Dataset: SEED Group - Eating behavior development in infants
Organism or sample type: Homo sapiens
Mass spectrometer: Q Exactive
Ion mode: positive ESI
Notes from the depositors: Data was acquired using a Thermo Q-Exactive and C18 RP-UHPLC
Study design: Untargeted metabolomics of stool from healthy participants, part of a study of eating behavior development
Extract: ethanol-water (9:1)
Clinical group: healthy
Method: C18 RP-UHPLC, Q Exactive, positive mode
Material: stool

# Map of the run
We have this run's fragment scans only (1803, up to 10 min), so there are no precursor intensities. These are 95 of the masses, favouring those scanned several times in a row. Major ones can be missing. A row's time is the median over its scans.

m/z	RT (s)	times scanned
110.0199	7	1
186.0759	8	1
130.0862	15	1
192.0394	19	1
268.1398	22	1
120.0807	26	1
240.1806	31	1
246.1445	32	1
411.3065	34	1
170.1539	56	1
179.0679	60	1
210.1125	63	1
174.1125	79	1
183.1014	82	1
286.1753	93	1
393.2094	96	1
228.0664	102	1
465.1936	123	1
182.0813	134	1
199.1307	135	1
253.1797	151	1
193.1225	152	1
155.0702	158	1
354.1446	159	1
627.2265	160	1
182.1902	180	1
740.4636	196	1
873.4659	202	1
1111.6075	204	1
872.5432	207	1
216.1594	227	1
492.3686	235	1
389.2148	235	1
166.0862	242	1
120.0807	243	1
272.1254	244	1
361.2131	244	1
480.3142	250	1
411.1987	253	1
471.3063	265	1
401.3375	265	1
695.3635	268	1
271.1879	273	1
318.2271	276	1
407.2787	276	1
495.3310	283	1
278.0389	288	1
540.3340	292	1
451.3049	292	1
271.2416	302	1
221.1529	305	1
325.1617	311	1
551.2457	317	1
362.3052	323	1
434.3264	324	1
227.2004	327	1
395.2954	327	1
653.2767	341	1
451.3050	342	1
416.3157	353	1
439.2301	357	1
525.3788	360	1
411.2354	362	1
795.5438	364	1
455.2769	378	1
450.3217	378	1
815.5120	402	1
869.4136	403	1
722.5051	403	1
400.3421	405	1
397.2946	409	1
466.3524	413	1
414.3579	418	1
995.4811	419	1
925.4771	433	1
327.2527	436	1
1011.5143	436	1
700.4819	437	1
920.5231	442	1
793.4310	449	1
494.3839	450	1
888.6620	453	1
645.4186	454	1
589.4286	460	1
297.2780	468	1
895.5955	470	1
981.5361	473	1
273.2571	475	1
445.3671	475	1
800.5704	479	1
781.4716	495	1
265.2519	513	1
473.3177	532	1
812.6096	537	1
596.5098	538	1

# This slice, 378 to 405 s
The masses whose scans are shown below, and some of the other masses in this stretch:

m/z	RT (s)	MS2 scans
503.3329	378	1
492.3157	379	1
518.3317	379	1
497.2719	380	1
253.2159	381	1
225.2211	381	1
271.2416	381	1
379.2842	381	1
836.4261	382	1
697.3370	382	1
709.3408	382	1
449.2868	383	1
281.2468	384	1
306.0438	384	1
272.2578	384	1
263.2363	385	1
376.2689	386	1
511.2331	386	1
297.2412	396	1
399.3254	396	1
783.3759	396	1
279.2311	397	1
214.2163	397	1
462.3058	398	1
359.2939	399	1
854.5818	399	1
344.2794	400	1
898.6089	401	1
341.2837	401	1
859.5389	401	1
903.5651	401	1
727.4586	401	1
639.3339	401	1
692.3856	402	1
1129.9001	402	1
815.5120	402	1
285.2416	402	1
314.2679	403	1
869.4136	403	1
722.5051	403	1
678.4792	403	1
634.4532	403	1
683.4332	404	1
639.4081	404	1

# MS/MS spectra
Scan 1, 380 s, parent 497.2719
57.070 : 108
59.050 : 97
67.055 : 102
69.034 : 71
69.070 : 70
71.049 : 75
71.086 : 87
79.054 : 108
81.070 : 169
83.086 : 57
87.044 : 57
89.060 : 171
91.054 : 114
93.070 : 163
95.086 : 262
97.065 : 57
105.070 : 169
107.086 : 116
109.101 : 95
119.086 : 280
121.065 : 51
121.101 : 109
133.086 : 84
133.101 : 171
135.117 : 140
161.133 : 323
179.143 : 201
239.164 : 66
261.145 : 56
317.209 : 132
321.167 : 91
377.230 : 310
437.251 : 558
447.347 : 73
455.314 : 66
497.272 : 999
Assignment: Assigned ions: 161.133 C12H17+, 119.086 C9H11+, 95.086 C7H11+. C24H42NaO9+; most likely C24H42O9 as [M+Na]+. No structure assigned.

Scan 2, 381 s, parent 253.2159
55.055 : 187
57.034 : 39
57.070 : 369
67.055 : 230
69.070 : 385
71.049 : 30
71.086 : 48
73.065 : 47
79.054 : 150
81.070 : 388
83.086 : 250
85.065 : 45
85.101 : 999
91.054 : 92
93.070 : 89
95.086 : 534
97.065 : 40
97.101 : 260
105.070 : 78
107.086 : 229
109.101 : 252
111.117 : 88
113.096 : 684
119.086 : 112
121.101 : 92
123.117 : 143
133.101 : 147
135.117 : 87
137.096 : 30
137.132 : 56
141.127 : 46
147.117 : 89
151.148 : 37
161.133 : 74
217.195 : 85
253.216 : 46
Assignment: Fragments: 113.096 C7H13O+, 95.086 C7H11+, 85.101 C6H13+, 81.070 C6H9+, 69.070 C5H9+, 57.070 C4H9+. Tentatively 10-keto palmitic acid, CCCCCCC(=O)CCCCCCCCC(=O)O (C16H30O3, [M+H-H2O]+).
Possible structures for C16H30O3 [M+H-H2O]+ (probability):
10-keto palmitic acid, CCCCCCC(=O)CCCCCCCCC(=O)O 0.58
not listed 0.42

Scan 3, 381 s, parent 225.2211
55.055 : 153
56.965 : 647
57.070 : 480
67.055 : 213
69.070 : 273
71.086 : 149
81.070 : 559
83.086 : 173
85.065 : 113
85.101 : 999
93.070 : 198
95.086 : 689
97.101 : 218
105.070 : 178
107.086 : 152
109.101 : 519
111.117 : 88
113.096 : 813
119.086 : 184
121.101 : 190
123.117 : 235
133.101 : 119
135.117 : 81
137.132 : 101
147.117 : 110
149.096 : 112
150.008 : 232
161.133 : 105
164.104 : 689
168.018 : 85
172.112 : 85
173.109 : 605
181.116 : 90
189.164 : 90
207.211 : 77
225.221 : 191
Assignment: Assigned ions: 113.096 C7H13O+, 95.086 C7H11+, 85.101 C6H13+, 81.070 C6H9+. Ion formula C15H29O+; adduct and structure open.
Possible structures for C15H28O [M+H]+ (probability):
pentadec-14-en-7-one, C=CCCCCCCC(=O)CCCCCC 0.12
not listed 0.88

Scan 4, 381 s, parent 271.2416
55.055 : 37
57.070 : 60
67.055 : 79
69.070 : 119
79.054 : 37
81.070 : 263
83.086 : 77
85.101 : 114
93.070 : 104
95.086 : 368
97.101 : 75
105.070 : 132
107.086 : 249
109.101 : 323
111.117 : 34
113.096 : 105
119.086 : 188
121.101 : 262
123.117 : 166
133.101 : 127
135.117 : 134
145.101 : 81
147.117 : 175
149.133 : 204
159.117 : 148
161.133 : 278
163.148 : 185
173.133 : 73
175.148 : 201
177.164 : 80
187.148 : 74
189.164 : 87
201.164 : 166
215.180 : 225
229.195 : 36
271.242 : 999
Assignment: Assigned ions: 109.101 C8H13+, 95.086 C7H11+. Ion formula C20H31+; adduct and structure open.

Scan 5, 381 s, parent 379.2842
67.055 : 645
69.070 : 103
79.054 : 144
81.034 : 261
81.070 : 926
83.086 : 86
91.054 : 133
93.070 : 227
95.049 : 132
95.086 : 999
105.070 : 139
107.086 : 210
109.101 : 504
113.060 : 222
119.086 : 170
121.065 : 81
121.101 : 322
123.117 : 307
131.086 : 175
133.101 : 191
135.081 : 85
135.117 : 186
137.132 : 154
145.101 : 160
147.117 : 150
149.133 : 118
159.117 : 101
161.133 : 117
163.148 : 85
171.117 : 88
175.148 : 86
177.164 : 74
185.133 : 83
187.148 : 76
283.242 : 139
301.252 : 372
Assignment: Peaks explained: 109.101 C8H13+, 95.086 C7H11+, 81.070 C6H9+, 67.055 C5H7+. C23H39O4+; most likely C23H38O4 as [M+H]+. No structure assigned.
Possible structures for C23H38O4 [M+H]+ (probability):
Persenone A, CCCCCC=CCC=CCCCCCC=CC(=O)CC(O)COC(C)=O 0.18
not listed 0.82

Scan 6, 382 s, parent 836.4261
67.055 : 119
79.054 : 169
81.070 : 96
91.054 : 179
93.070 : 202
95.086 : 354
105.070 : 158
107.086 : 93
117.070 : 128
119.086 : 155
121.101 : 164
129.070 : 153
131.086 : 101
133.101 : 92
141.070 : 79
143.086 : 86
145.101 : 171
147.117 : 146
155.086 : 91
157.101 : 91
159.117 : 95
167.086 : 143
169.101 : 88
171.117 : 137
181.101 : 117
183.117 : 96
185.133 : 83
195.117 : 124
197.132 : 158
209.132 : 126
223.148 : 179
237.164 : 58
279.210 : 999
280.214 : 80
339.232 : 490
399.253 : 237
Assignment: By mass alone: 145.101 C11H13+, 95.086 C7H11+, 93.070 C7H9+, 91.054 C7H7+, 79.054 C6H7+. Often a marker: 91.054 (benzyl or tropylium); isomers are possible.

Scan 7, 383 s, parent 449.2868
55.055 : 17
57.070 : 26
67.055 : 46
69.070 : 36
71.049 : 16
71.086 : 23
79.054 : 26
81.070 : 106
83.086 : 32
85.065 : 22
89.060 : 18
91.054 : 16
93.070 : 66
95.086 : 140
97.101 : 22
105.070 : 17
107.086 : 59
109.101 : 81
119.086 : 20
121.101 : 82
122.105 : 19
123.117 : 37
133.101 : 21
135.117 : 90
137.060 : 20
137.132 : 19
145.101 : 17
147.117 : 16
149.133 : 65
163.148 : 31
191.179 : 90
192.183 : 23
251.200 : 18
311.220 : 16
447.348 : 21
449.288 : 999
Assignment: By mass alone: 135.117 C10H15+, 109.101 C8H13+, 95.086 C7H11+, 93.070 C7H9+, 81.070 C6H9+.

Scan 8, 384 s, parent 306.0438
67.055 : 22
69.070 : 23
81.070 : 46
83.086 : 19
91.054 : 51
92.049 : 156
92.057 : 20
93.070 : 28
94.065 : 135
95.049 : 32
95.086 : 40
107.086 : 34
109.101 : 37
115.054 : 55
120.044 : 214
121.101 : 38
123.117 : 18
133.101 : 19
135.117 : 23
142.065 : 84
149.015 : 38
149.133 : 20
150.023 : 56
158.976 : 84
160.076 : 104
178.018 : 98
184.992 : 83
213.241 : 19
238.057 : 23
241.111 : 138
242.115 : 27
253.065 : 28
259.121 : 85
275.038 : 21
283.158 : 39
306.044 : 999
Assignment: Assigned ions: 120.044 C7H6NO+, 94.065 C6H8N+, 92.049 C6H6N+. C16H14Cl2NO+; most likely C16H13Cl2NO as [M+H]+. No structure assigned.

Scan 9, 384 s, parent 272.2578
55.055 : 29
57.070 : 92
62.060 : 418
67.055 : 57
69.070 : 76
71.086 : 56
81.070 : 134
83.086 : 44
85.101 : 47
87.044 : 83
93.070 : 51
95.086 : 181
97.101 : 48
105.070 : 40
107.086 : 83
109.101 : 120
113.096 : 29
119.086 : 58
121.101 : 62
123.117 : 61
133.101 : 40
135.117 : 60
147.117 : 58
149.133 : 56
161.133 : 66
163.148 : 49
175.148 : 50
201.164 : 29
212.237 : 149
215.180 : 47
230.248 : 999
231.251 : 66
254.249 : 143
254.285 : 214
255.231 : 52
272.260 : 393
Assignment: Fragments: 254.249 C16H32NO+, 230.248 C14H32NO+, 212.237 C14H30N+, 95.086 C7H11+, 81.070 C6H9+, 62.060 C2H8NO+. Lipid: NAE 14:0 (C16H33NO2, [M+H]+). The spectrum gives chain length, not branching or attachment site.

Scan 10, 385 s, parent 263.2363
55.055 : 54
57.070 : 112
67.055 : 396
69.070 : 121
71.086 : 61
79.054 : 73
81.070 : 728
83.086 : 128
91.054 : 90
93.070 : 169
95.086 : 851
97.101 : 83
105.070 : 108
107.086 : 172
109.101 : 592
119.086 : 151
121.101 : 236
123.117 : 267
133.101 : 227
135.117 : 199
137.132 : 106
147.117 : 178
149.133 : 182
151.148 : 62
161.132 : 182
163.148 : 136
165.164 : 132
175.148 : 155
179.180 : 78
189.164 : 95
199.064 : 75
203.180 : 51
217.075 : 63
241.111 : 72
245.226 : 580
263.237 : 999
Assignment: Fragment formulas: 109.101 C8H13+, 95.086 C7H11+, 81.070 C6H9+. Ion formula C18H31O+; adduct and structure open.

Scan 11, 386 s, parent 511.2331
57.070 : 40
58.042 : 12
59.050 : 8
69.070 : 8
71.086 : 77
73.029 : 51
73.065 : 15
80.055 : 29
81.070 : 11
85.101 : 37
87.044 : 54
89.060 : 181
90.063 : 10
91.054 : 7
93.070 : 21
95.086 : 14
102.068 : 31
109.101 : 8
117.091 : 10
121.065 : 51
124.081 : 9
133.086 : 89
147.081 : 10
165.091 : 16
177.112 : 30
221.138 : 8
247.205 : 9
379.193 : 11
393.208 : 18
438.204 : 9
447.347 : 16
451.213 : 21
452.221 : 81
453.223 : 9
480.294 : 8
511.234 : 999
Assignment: Tentative formulas, best first: C29H35O8+ 0.84. If C29H35O8+: assigned ions: 87.044 C4H7O2+, 71.086 C5H11+. Precursor loses C2H4O2 to 451.213.

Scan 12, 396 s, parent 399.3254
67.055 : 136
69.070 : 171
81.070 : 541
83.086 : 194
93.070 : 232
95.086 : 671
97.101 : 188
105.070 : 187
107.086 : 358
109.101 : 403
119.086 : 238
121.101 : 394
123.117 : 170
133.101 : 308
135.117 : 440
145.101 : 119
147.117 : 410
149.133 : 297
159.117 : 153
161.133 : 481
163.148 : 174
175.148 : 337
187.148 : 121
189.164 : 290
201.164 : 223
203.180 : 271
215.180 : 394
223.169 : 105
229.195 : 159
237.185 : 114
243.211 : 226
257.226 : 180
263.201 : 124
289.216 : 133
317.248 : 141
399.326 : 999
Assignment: Fragment formulas: 161.133 C12H17+, 95.086 C7H11+, 81.070 C6H9+. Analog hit: ChenoDeoxyCholic acid | CC(CCC(=O)O)C1CCC2C3C(O)CC4CC(O)CCC4(C)C3CCC12C | [M+H-2H2O]+ | delta +42.0470 | +C3H6. 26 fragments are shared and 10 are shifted. That gives C27H43O2+. The link is tentative.

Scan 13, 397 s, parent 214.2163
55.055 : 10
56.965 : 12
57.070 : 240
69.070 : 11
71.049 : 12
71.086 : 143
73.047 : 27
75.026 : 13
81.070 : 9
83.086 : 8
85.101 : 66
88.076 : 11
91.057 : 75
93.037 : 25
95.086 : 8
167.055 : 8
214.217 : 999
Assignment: Assigned ions: 88.076 C4H10NO+, 85.101 C6H13+, 71.086 C5H11+, 71.049 C4H7O+, 69.070 C5H9+, 57.070 C4H9+. Ion formula C13H28NO+; adduct and structure open.

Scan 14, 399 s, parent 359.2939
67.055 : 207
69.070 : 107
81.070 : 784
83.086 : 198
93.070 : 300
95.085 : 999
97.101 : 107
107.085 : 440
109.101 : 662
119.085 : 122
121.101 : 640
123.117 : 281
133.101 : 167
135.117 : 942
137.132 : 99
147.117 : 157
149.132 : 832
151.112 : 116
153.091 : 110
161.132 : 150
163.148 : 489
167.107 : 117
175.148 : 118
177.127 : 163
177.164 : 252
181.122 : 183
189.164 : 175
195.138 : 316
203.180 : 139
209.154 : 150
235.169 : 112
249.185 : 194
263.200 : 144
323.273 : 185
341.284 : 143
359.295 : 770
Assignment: Assigned product ions: 163.148 C12H19+, 149.132 C11H17+, 135.117 C10H15+, 109.101 C8H13+, 95.085 C7H11+, 81.070 C6H9+. Ion formula C24H39O2+; adduct and structure open. Likely class: Steroids and steroid derivatives.

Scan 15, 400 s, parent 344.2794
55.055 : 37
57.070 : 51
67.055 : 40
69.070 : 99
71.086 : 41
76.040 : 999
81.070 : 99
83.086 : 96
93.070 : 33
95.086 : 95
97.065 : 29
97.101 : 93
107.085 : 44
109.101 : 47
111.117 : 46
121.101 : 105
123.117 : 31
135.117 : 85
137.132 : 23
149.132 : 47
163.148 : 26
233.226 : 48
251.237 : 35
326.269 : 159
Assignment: Ion formula C19H38NO4+; adduct and structure open.

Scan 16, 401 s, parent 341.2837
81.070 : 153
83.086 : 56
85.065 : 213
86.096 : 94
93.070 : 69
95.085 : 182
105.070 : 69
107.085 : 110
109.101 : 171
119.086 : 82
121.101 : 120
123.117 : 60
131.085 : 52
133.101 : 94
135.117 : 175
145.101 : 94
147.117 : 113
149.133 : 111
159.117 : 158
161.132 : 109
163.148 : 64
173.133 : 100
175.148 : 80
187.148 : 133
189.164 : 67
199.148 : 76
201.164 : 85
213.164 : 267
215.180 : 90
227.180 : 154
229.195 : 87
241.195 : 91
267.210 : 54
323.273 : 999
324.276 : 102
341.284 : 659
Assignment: Fragment formulas: 323.273 C24H35+, 213.164 C16H21+, 85.065 C5H9O+. Ion formula C24H37O+; adduct and structure open.

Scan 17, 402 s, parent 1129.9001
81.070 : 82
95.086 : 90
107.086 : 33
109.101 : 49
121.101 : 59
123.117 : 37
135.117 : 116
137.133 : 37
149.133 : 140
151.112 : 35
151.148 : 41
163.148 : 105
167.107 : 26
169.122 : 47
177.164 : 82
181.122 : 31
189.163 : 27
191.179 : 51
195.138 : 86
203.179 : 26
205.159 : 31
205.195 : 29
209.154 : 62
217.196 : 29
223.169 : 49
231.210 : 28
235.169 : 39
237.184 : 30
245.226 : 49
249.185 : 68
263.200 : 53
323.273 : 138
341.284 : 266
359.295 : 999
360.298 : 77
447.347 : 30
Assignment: By mass alone: 163.148 C12H19+, 149.133 C11H17+, 135.117 C10H15+, 95.086 C7H11+, 81.070 C6H9+.

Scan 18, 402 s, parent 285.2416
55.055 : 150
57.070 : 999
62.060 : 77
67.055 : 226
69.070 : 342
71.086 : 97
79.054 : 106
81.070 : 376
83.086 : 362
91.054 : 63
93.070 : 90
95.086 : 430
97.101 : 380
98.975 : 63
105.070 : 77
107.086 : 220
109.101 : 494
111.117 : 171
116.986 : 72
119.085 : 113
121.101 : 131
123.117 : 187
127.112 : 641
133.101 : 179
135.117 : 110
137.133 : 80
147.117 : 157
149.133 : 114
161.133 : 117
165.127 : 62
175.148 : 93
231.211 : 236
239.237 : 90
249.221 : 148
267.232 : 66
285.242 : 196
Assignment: Assigned product ions: 127.112 C8H15O+, 109.101 C8H13+, 97.101 C7H13+, 95.086 C7H11+, 81.070 C6H9+, 57.070 C4H9+. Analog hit: FA 18:1 | [M+H]+ | delta +1.9793 | +O -CH2. (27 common, 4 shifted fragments) So [M+H]+ of C17H32O3. Treat the relationship as a lead only.

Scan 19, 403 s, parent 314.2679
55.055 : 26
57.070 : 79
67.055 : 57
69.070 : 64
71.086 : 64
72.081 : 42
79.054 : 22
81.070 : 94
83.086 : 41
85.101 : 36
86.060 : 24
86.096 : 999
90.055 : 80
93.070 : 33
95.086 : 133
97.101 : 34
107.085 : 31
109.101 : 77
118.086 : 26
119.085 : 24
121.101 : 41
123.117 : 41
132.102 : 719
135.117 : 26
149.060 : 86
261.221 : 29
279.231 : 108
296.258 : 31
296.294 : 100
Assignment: Peaks explained: 279.231 C18H31O2+, 95.086 C7H11+, 81.070 C6H9+, 57.070 C4H9+. Ion formula C18H36NO3+; adduct and structure open.

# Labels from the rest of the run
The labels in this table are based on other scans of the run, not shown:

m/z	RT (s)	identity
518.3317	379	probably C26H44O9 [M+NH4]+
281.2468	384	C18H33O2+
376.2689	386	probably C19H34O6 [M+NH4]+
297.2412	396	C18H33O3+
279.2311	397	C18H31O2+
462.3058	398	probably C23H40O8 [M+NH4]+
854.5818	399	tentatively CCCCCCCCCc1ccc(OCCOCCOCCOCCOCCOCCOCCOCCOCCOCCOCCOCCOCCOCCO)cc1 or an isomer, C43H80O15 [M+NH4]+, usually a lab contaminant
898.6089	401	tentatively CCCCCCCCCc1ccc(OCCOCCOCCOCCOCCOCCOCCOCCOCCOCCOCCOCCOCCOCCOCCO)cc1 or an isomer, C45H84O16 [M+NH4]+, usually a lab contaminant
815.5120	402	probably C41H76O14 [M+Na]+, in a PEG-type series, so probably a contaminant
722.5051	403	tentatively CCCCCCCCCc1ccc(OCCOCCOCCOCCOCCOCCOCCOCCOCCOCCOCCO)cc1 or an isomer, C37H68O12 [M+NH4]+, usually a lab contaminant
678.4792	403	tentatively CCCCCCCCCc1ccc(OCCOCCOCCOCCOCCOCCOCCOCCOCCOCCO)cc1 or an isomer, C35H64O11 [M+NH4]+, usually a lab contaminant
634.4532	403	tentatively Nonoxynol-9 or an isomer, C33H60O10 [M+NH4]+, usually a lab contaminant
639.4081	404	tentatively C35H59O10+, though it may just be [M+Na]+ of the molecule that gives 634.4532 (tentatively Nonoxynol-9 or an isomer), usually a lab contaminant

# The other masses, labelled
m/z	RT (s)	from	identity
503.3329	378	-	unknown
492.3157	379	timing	probably [M+NH4]+ of the molecule that gives 497.2719 (C24H42O9)
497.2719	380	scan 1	probably C24H42O9 [M+Na]+
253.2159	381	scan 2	tentatively 10-keto palmitic acid, C16H30O3 [M+H-H2O]+
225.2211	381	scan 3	C15H29O+
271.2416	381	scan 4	C20H31+
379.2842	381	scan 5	probably C23H38O4 [M+H]+
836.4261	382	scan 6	unknown
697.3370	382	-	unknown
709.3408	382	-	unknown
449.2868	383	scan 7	unknown
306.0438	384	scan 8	probably C16H13Cl2NO [M+H]+
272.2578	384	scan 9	NAE 14:0, C16H33NO2 [M+H]+
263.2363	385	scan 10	C18H31O+
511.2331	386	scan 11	unknown
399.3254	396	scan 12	C27H43O2+
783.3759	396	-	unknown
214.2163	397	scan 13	C13H28NO+
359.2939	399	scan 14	C24H39O2+
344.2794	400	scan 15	C19H38NO4+
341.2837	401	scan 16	C24H37O+
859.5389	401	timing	probably [M+Na]+ of the molecule that gives 854.5818 (C43H80O15), usually a lab contaminant
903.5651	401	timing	probably [M+Na]+ of the molecule that gives 898.6089 (C45H84O16), usually a lab contaminant
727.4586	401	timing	probably [M+Na]+ of the molecule that gives 722.5051 (C37H68O12), usually a lab contaminant
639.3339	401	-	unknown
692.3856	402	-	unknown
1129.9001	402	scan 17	unknown
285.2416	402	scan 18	probably C17H32O3 [M+H]+
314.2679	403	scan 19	C18H36NO3+
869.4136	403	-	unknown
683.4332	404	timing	probably [M+Na]+ of the molecule that gives 678.4792 (C35H64O11), usually a lab contaminant

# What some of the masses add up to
- At 380 s, 2 masses probably come from one molecule, C24H42O9: 497.2719 [M+Na]+ and 492.3157 [M+NH4]+.
- At 399 s, 2 masses probably come from one molecule, tentatively CCCCCCCCCc1ccc(OCCOCCOCCOCCOCCOCCOCCOCCOCCOCCOCCOCCOCCOCCO)cc1 or an isomer (C43H80O15), usually a lab contaminant: 854.5818 [M+NH4]+ and 859.5389 [M+Na]+.
- At 401 s, 2 masses probably come from one molecule, tentatively CCCCCCCCCc1ccc(OCCOCCOCCOCCOCCOCCOCCOCCOCCOCCOCCOCCOCCOCCOCCO)cc1 or an isomer (C45H84O16), usually a lab contaminant: 898.6089 [M+NH4]+ and 903.5651 [M+Na]+.
- At 403 s, 2 masses probably come from one molecule, tentatively CCCCCCCCCc1ccc(OCCOCCOCCOCCOCCOCCOCCOCCOCCOCCOCCO)cc1 or an isomer (C37H68O12), usually a lab contaminant: 722.5051 [M+NH4]+ and 727.4586 [M+Na]+.
- At 403 s, 2 masses probably come from one molecule, tentatively CCCCCCCCCc1ccc(OCCOCCOCCOCCOCCOCCOCCOCCOCCOCCO)cc1 or an isomer (C35H64O11), usually a lab contaminant: 678.4792 [M+NH4]+ and 683.4332 [M+Na]+.